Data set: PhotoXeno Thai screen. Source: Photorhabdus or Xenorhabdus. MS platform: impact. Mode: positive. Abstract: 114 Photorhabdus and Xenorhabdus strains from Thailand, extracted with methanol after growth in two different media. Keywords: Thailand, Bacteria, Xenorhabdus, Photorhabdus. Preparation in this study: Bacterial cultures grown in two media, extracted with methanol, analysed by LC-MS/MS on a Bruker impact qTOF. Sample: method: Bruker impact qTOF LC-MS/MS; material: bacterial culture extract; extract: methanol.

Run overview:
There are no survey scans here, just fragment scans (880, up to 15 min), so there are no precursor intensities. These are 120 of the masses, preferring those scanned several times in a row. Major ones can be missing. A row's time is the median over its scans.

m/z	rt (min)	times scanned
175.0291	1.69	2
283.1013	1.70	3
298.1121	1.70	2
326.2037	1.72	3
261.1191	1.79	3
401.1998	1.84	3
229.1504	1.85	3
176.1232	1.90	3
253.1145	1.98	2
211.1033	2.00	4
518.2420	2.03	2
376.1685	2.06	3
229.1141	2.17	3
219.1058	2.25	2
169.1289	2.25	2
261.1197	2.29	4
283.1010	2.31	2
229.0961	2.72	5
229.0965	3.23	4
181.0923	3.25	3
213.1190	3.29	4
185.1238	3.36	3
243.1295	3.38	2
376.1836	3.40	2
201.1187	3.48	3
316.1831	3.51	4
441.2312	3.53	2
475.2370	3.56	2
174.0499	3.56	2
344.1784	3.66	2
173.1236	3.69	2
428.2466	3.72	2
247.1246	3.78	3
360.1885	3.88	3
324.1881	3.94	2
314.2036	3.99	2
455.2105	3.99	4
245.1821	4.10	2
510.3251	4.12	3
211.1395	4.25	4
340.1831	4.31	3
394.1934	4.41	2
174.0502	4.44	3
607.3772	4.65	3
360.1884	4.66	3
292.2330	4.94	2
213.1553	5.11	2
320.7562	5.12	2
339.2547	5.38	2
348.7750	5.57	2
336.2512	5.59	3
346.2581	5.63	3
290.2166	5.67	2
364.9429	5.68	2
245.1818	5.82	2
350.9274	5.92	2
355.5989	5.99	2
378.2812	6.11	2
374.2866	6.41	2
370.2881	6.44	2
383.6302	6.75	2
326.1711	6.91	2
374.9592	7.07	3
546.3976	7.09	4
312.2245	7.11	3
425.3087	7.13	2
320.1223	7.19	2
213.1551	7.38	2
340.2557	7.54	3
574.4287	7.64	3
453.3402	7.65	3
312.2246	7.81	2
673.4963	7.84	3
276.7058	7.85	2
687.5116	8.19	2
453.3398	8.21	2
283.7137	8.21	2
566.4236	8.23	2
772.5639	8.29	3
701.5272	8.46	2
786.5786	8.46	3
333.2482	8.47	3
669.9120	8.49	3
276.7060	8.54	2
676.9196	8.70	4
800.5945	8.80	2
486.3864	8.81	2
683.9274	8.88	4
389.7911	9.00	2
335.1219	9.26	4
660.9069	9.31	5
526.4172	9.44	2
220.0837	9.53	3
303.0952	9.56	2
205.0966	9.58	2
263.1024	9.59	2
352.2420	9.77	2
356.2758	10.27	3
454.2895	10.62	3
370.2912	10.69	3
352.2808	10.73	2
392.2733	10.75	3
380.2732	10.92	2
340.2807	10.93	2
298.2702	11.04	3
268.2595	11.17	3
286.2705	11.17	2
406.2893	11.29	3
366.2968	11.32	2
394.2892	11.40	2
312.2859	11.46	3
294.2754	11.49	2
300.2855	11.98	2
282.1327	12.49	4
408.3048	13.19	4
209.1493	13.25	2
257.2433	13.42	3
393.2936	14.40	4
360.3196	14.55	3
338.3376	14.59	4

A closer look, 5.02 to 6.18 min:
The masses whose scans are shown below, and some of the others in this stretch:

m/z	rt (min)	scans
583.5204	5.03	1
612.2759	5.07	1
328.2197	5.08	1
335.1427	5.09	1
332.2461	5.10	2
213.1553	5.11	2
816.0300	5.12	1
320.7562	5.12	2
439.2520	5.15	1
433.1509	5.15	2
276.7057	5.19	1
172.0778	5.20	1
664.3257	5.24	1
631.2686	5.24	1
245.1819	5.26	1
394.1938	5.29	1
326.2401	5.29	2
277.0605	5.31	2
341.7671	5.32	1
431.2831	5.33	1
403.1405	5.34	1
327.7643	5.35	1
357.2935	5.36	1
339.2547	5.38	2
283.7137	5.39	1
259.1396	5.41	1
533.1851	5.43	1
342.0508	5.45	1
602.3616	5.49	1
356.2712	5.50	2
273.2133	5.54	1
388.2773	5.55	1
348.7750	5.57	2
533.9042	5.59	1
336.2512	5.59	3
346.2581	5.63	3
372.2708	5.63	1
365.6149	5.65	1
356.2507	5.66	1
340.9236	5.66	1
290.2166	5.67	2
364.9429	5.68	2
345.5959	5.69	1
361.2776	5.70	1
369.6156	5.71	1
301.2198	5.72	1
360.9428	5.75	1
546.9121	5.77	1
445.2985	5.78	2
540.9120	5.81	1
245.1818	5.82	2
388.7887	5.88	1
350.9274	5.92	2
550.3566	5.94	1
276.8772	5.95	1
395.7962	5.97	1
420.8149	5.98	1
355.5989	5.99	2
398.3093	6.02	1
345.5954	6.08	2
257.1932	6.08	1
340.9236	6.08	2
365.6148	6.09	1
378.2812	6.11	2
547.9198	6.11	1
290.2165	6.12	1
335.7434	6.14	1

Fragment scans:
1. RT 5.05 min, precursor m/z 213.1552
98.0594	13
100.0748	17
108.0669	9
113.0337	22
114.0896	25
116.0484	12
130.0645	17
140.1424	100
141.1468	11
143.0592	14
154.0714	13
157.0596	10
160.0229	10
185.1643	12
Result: By mass alone: 140.1424 C9H18N+. No formula scored well. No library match.

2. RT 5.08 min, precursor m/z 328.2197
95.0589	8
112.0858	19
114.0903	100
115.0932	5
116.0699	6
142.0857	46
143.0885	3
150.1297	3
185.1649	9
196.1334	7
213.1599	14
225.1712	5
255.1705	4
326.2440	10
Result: Ion formula probably C16H30N3O4+. (p = 0.51).
Peak formulas, by exact mass:
95.0589 C5H7N2+
112.0858 C5H10N3+
114.0903 C6H12NO+
116.0699 C5H10NO2+
142.0857 C7H12NO2+
185.1649 C10H21N2O+
196.1334 C11H18NO2+
213.1599 C11H21N2O2+

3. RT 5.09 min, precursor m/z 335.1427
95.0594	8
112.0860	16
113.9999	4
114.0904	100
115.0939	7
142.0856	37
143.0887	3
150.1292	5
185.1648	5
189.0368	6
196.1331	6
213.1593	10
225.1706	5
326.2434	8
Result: Ranked ion formulas (unconfirmed): C13H23N2O8+ 0.29; C14H27N2O3S2+ 0.09. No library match.

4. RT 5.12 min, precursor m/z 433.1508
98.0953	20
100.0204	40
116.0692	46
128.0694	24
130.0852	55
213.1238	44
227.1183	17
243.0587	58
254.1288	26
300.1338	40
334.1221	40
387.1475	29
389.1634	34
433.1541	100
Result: Precursor loses CO2 to 389.1634, CH2O2 to 387.1475. By mass alone: 116.0692 C5H10NO2+, 98.0953 C6H12N+. Ranked ion formulas (unconfirmed): C20H25N4O5S+ 0.25. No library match.

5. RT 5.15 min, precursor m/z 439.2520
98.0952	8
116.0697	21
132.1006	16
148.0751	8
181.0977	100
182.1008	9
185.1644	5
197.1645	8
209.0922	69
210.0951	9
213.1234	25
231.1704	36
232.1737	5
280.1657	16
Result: Ion formula probably C21H35N4O6+. (p = 0.79).
Peak formulas, by exact mass:
98.0952 C6H12N+
116.0697 C5H10NO2+
132.1006 C6H14NO2+
148.0751 C9H10NO+
181.0977 C9H13N2O2+
185.1644 C10H21N2O+
197.1645 C11H21N2O+
209.0922 C10H13N2O3+
213.1234 C10H17N2O3+

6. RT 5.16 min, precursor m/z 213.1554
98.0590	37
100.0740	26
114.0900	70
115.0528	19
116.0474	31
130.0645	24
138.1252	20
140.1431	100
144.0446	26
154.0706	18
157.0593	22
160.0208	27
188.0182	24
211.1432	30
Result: Precursor loses C2H5NO2 to 138.1252. By mass alone: 140.1431 C9H18N+. No formula scored well. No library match.

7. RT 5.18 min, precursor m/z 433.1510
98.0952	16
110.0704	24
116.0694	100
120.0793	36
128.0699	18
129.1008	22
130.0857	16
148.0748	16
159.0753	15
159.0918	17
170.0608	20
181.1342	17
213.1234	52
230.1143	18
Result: By mass alone: 116.0694 C5H10NO2+, 98.0952 C6H12N+. Ranked ion formulas (unconfirmed): C20H25N4O5S+ 0.15. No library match.

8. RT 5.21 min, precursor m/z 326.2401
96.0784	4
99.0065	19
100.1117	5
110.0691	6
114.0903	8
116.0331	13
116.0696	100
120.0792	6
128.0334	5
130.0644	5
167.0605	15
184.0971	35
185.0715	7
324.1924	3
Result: By mass alone: 116.0696 C5H10NO2+, 116.0331 C4H6NO3+. Ranked ion formulas (unconfirmed): C17H32N3O3+ 0.26. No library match.

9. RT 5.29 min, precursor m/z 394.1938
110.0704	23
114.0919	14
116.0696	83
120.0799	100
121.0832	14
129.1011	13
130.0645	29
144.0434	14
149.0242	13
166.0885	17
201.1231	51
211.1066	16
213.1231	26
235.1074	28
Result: Ion C19H28N3O6+, likely [M+H]+ of C19H27N3O6; structure open. (p = 0.92). Likely class: Polypeptides. This scan alone may not settle the call.
Structure candidates for C19H27N3O6 [M+H]+, most likely first:
Asp-Phe-Ile, CCC(C)C(NC(=O)C(Cc1ccccc1)NC(=O)C(N)CC(=O)O)C(=O)O: 0.07
Asp-Phe-Leu, CC(C)CC(NC(=O)C(Cc1ccccc1)NC(=O)C(N)CC(=O)O)C(=O)O: 0.05
none of these: 0.88
Peak formulas, by exact mass:
110.0704 C5H8N3+
114.0919 C6H12NO+
116.0696 C5H10NO2+
120.0799 C8H10N+
130.0645 C9H8N+
144.0434 C9H6NO+
149.0242 C8H5O3+
201.1231 C9H17N2O3+
211.1066 C10H15N2O3+
213.1231 C10H17N2O3+
235.1074 C12H15N2O3+

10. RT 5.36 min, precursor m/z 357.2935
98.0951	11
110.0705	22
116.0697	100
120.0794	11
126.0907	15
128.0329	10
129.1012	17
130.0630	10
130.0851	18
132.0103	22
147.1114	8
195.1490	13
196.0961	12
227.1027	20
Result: By mass alone: 116.0697 C5H10NO2+, 98.0951 C6H12N+. No formula scored well. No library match.

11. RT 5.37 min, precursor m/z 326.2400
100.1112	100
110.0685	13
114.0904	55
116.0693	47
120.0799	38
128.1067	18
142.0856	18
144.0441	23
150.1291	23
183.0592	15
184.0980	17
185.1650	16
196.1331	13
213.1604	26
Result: By mass alone: 116.0693 C5H10NO2+, 100.1112 C6H14N+. No formula scored well. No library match.

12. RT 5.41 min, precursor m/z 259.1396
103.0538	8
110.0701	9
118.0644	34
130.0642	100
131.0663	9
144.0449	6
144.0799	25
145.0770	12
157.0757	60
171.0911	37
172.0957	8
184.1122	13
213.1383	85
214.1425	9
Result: Ranked ion formulas (unconfirmed): C15H19N2O2+ 0.12. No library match.

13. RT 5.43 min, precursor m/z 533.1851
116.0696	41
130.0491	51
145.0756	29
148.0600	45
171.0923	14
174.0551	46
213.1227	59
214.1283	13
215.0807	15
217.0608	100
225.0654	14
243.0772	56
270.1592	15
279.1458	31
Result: By mass alone: 116.0696 C5H10NO2+. No formula scored well. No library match.

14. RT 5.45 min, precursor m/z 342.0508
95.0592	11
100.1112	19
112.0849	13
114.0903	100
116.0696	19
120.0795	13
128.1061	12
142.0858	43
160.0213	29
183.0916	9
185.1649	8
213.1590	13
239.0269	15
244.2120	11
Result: Ion formula probably C16H12N3O4S+. This scan alone may not settle the call.

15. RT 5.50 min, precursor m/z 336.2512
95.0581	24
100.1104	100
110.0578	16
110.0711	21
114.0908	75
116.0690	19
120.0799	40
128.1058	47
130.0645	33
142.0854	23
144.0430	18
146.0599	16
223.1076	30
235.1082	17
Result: [M+H]+ of C20H33NO3; best candidate, uncertain: Oxeladin, CCN(CC)CCOCCOC(=O)C(CC)(CC)c1ccccc1. (p = 0.58).
Structure candidates for C20H33NO3 [M+H]+, most likely first:
Oxeladin, CCN(CC)CCOCCOC(=O)C(CC)(CC)c1ccccc1: 0.58
CCCCN(C)CC1C(=O)OC2C1CCC(C)=CCCC1(C)OC21: 0.04
none of these: 0.38
Peak formulas, by exact mass:
100.1104 C6H14N+
110.0578 C6H8NO+
114.0908 C6H12NO+
116.0690 C5H10NO2+
120.0799 C8H10N+
128.1058 C7H14NO+
130.0645 C9H8N+
142.0854 C7H12NO2+
144.0430 C9H6NO+
146.0599 C9H8NO+

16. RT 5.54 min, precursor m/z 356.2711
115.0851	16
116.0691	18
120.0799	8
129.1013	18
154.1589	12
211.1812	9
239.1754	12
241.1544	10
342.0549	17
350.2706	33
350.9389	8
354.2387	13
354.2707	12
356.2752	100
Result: By mass alone: 154.1589 C10H20N+, 116.0691 C5H10NO2+, 115.0851 C5H11N2O+. No formula scored well. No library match.

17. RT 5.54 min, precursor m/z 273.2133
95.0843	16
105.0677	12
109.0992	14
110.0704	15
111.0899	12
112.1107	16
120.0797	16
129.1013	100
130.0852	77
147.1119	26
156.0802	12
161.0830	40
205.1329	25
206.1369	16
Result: By mass alone: 112.1107 C7H14N+. Ranked ion formulas (unconfirmed): C14H29N2O3+ 0.12. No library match.

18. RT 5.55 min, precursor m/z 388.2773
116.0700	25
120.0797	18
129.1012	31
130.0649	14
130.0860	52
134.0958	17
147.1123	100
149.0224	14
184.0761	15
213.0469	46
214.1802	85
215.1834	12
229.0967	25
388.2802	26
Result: Ion C19H38N3O5+, likely [M+H]+ of C19H37N3O5; structure open. (p = 0.84).
Structure candidates for C19H37N3O5 [M+H]+, most likely first:
CCCCCC(O)CC(=O)NC(C(=O)NC(CCCCN)C(=O)O)C(C)C (in silico): 0.20
none of these: 0.80
Peak formulas, by exact mass:
116.0700 C5H10NO2+
120.0797 C8H10N+
130.0649 C9H8N+
130.0860 C6H12NO2+
134.0958 C9H12N+
147.1123 C6H15N2O2+
149.0224 C8H5O3+
184.0761 C12H10NO+
214.1802 C12H24NO2+
388.2802 precursor

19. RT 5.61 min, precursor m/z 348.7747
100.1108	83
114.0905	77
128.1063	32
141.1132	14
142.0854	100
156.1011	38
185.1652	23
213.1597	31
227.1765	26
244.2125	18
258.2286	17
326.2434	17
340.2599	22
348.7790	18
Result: By mass alone: 100.1108 C6H14N+. No formula scored well. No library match.

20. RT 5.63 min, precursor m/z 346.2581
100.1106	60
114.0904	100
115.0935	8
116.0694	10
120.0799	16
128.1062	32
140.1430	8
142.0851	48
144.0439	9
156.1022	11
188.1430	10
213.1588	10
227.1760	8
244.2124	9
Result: By mass alone: 140.1430 C9H18N+, 116.0694 C5H10NO2+, 100.1106 C6H14N+. Ranked ion formulas (unconfirmed): C18H36NO5+ 0.45. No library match.

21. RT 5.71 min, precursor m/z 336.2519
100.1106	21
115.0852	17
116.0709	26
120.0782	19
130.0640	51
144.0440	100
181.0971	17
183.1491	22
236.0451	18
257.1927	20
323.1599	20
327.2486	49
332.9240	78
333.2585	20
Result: Ion formula probably C20H34NO3+. This scan alone may not settle the call. Some main peaks are unassigned, so the spectrum may be mixed.

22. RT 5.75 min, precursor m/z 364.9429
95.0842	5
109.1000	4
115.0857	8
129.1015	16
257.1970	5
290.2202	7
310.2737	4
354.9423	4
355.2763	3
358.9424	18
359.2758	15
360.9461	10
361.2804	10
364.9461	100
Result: By mass alone: 115.0857 C5H11N2O+. No formula scored well. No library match.

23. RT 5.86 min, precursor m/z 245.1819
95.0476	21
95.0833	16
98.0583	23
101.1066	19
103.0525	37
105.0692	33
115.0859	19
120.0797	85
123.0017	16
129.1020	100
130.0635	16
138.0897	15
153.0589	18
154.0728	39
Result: Ranked ion formulas (unconfirmed): C12H25N2O3+ 0.09. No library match.

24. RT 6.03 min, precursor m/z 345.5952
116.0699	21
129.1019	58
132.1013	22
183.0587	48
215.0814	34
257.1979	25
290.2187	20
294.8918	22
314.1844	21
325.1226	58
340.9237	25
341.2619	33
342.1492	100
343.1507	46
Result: By mass alone: 116.0699 C5H10NO2+. No formula scored well. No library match.

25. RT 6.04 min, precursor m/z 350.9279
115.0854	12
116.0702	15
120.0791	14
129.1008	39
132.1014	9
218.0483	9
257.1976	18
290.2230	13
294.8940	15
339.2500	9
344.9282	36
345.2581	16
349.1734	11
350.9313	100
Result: By mass alone: 116.0702 C5H10NO2+, 115.0854 C5H11N2O+. No formula scored well. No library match.

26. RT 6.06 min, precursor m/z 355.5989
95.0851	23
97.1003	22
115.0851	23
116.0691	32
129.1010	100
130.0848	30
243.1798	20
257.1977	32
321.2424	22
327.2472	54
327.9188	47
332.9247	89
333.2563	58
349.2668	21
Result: By mass alone: 116.0691 C5H10NO2+, 115.0851 C5H11N2O+, 97.1003 C7H13+. No formula scored well. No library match.

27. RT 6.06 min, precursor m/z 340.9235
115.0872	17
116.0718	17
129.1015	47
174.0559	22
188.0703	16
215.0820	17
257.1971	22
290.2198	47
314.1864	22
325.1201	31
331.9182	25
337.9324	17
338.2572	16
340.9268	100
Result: By mass alone: 116.0718 C5H10NO2+, 115.0872 C5H11N2O+. No formula scored well. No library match.

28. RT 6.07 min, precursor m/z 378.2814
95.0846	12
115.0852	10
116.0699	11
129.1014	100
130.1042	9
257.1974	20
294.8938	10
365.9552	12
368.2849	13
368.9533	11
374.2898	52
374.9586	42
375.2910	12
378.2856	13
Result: By mass alone: 116.0699 C5H10NO2+, 115.0852 C5H11N2O+. No formula scored well. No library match.

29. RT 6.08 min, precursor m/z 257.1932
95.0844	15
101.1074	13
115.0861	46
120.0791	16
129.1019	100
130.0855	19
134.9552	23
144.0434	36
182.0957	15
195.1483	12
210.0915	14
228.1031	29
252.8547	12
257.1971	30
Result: Possibly a dimer of the ion at 129.1019. By mass alone: 101.1074 C5H13N2+. No formula scored well. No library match.

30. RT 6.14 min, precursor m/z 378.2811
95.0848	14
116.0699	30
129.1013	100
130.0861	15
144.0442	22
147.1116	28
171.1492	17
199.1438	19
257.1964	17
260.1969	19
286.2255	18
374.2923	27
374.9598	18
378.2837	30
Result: By mass alone: 116.0699 C5H10NO2+. No formula scored well. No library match.

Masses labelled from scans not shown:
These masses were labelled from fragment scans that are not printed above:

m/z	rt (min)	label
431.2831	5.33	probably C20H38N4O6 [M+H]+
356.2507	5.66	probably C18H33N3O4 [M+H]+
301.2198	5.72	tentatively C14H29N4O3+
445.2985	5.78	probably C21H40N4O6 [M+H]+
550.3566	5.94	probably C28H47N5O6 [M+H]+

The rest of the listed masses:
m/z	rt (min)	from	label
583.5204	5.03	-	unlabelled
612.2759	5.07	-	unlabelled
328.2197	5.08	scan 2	tentatively C16H30N3O4+
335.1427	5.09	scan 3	unlabelled
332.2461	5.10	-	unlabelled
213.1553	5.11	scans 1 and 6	unlabelled
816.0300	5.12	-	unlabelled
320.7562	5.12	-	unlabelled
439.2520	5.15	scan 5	tentatively C21H35N4O6+
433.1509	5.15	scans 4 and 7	unlabelled
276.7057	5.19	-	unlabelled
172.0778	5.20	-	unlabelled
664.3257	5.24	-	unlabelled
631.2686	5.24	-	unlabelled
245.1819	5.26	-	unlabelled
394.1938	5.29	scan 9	probably C19H27N3O6 [M+H]+
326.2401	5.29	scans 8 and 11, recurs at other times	unlabelled (perhaps background, or a peak's tail)
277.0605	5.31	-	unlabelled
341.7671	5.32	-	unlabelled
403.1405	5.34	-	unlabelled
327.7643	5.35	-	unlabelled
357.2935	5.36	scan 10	unlabelled
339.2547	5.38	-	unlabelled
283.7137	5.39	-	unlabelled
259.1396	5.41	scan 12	unlabelled
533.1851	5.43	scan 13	unlabelled
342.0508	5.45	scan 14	tentatively C16H12N3O4S+
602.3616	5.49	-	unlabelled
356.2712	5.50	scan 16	unlabelled
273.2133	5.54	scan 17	unlabelled
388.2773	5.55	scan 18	probably C19H37N3O5 [M+H]+
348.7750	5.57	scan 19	unlabelled
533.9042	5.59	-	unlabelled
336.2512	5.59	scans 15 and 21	tentatively Oxeladin, C20H33NO3 [M+H]+
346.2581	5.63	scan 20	unlabelled
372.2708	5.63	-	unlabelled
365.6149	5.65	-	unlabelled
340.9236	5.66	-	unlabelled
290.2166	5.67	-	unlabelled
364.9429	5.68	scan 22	unlabelled
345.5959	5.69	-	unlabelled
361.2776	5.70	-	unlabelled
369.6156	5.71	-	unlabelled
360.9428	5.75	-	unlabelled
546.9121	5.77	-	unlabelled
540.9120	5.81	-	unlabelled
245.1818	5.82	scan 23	unlabelled
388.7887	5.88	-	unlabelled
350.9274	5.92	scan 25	unlabelled
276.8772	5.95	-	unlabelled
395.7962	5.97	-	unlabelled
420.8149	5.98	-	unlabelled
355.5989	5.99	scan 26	unlabelled
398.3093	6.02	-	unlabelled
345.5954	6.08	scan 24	unlabelled
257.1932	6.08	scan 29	unlabelled
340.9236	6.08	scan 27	unlabelled
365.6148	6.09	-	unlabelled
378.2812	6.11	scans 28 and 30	unlabelled
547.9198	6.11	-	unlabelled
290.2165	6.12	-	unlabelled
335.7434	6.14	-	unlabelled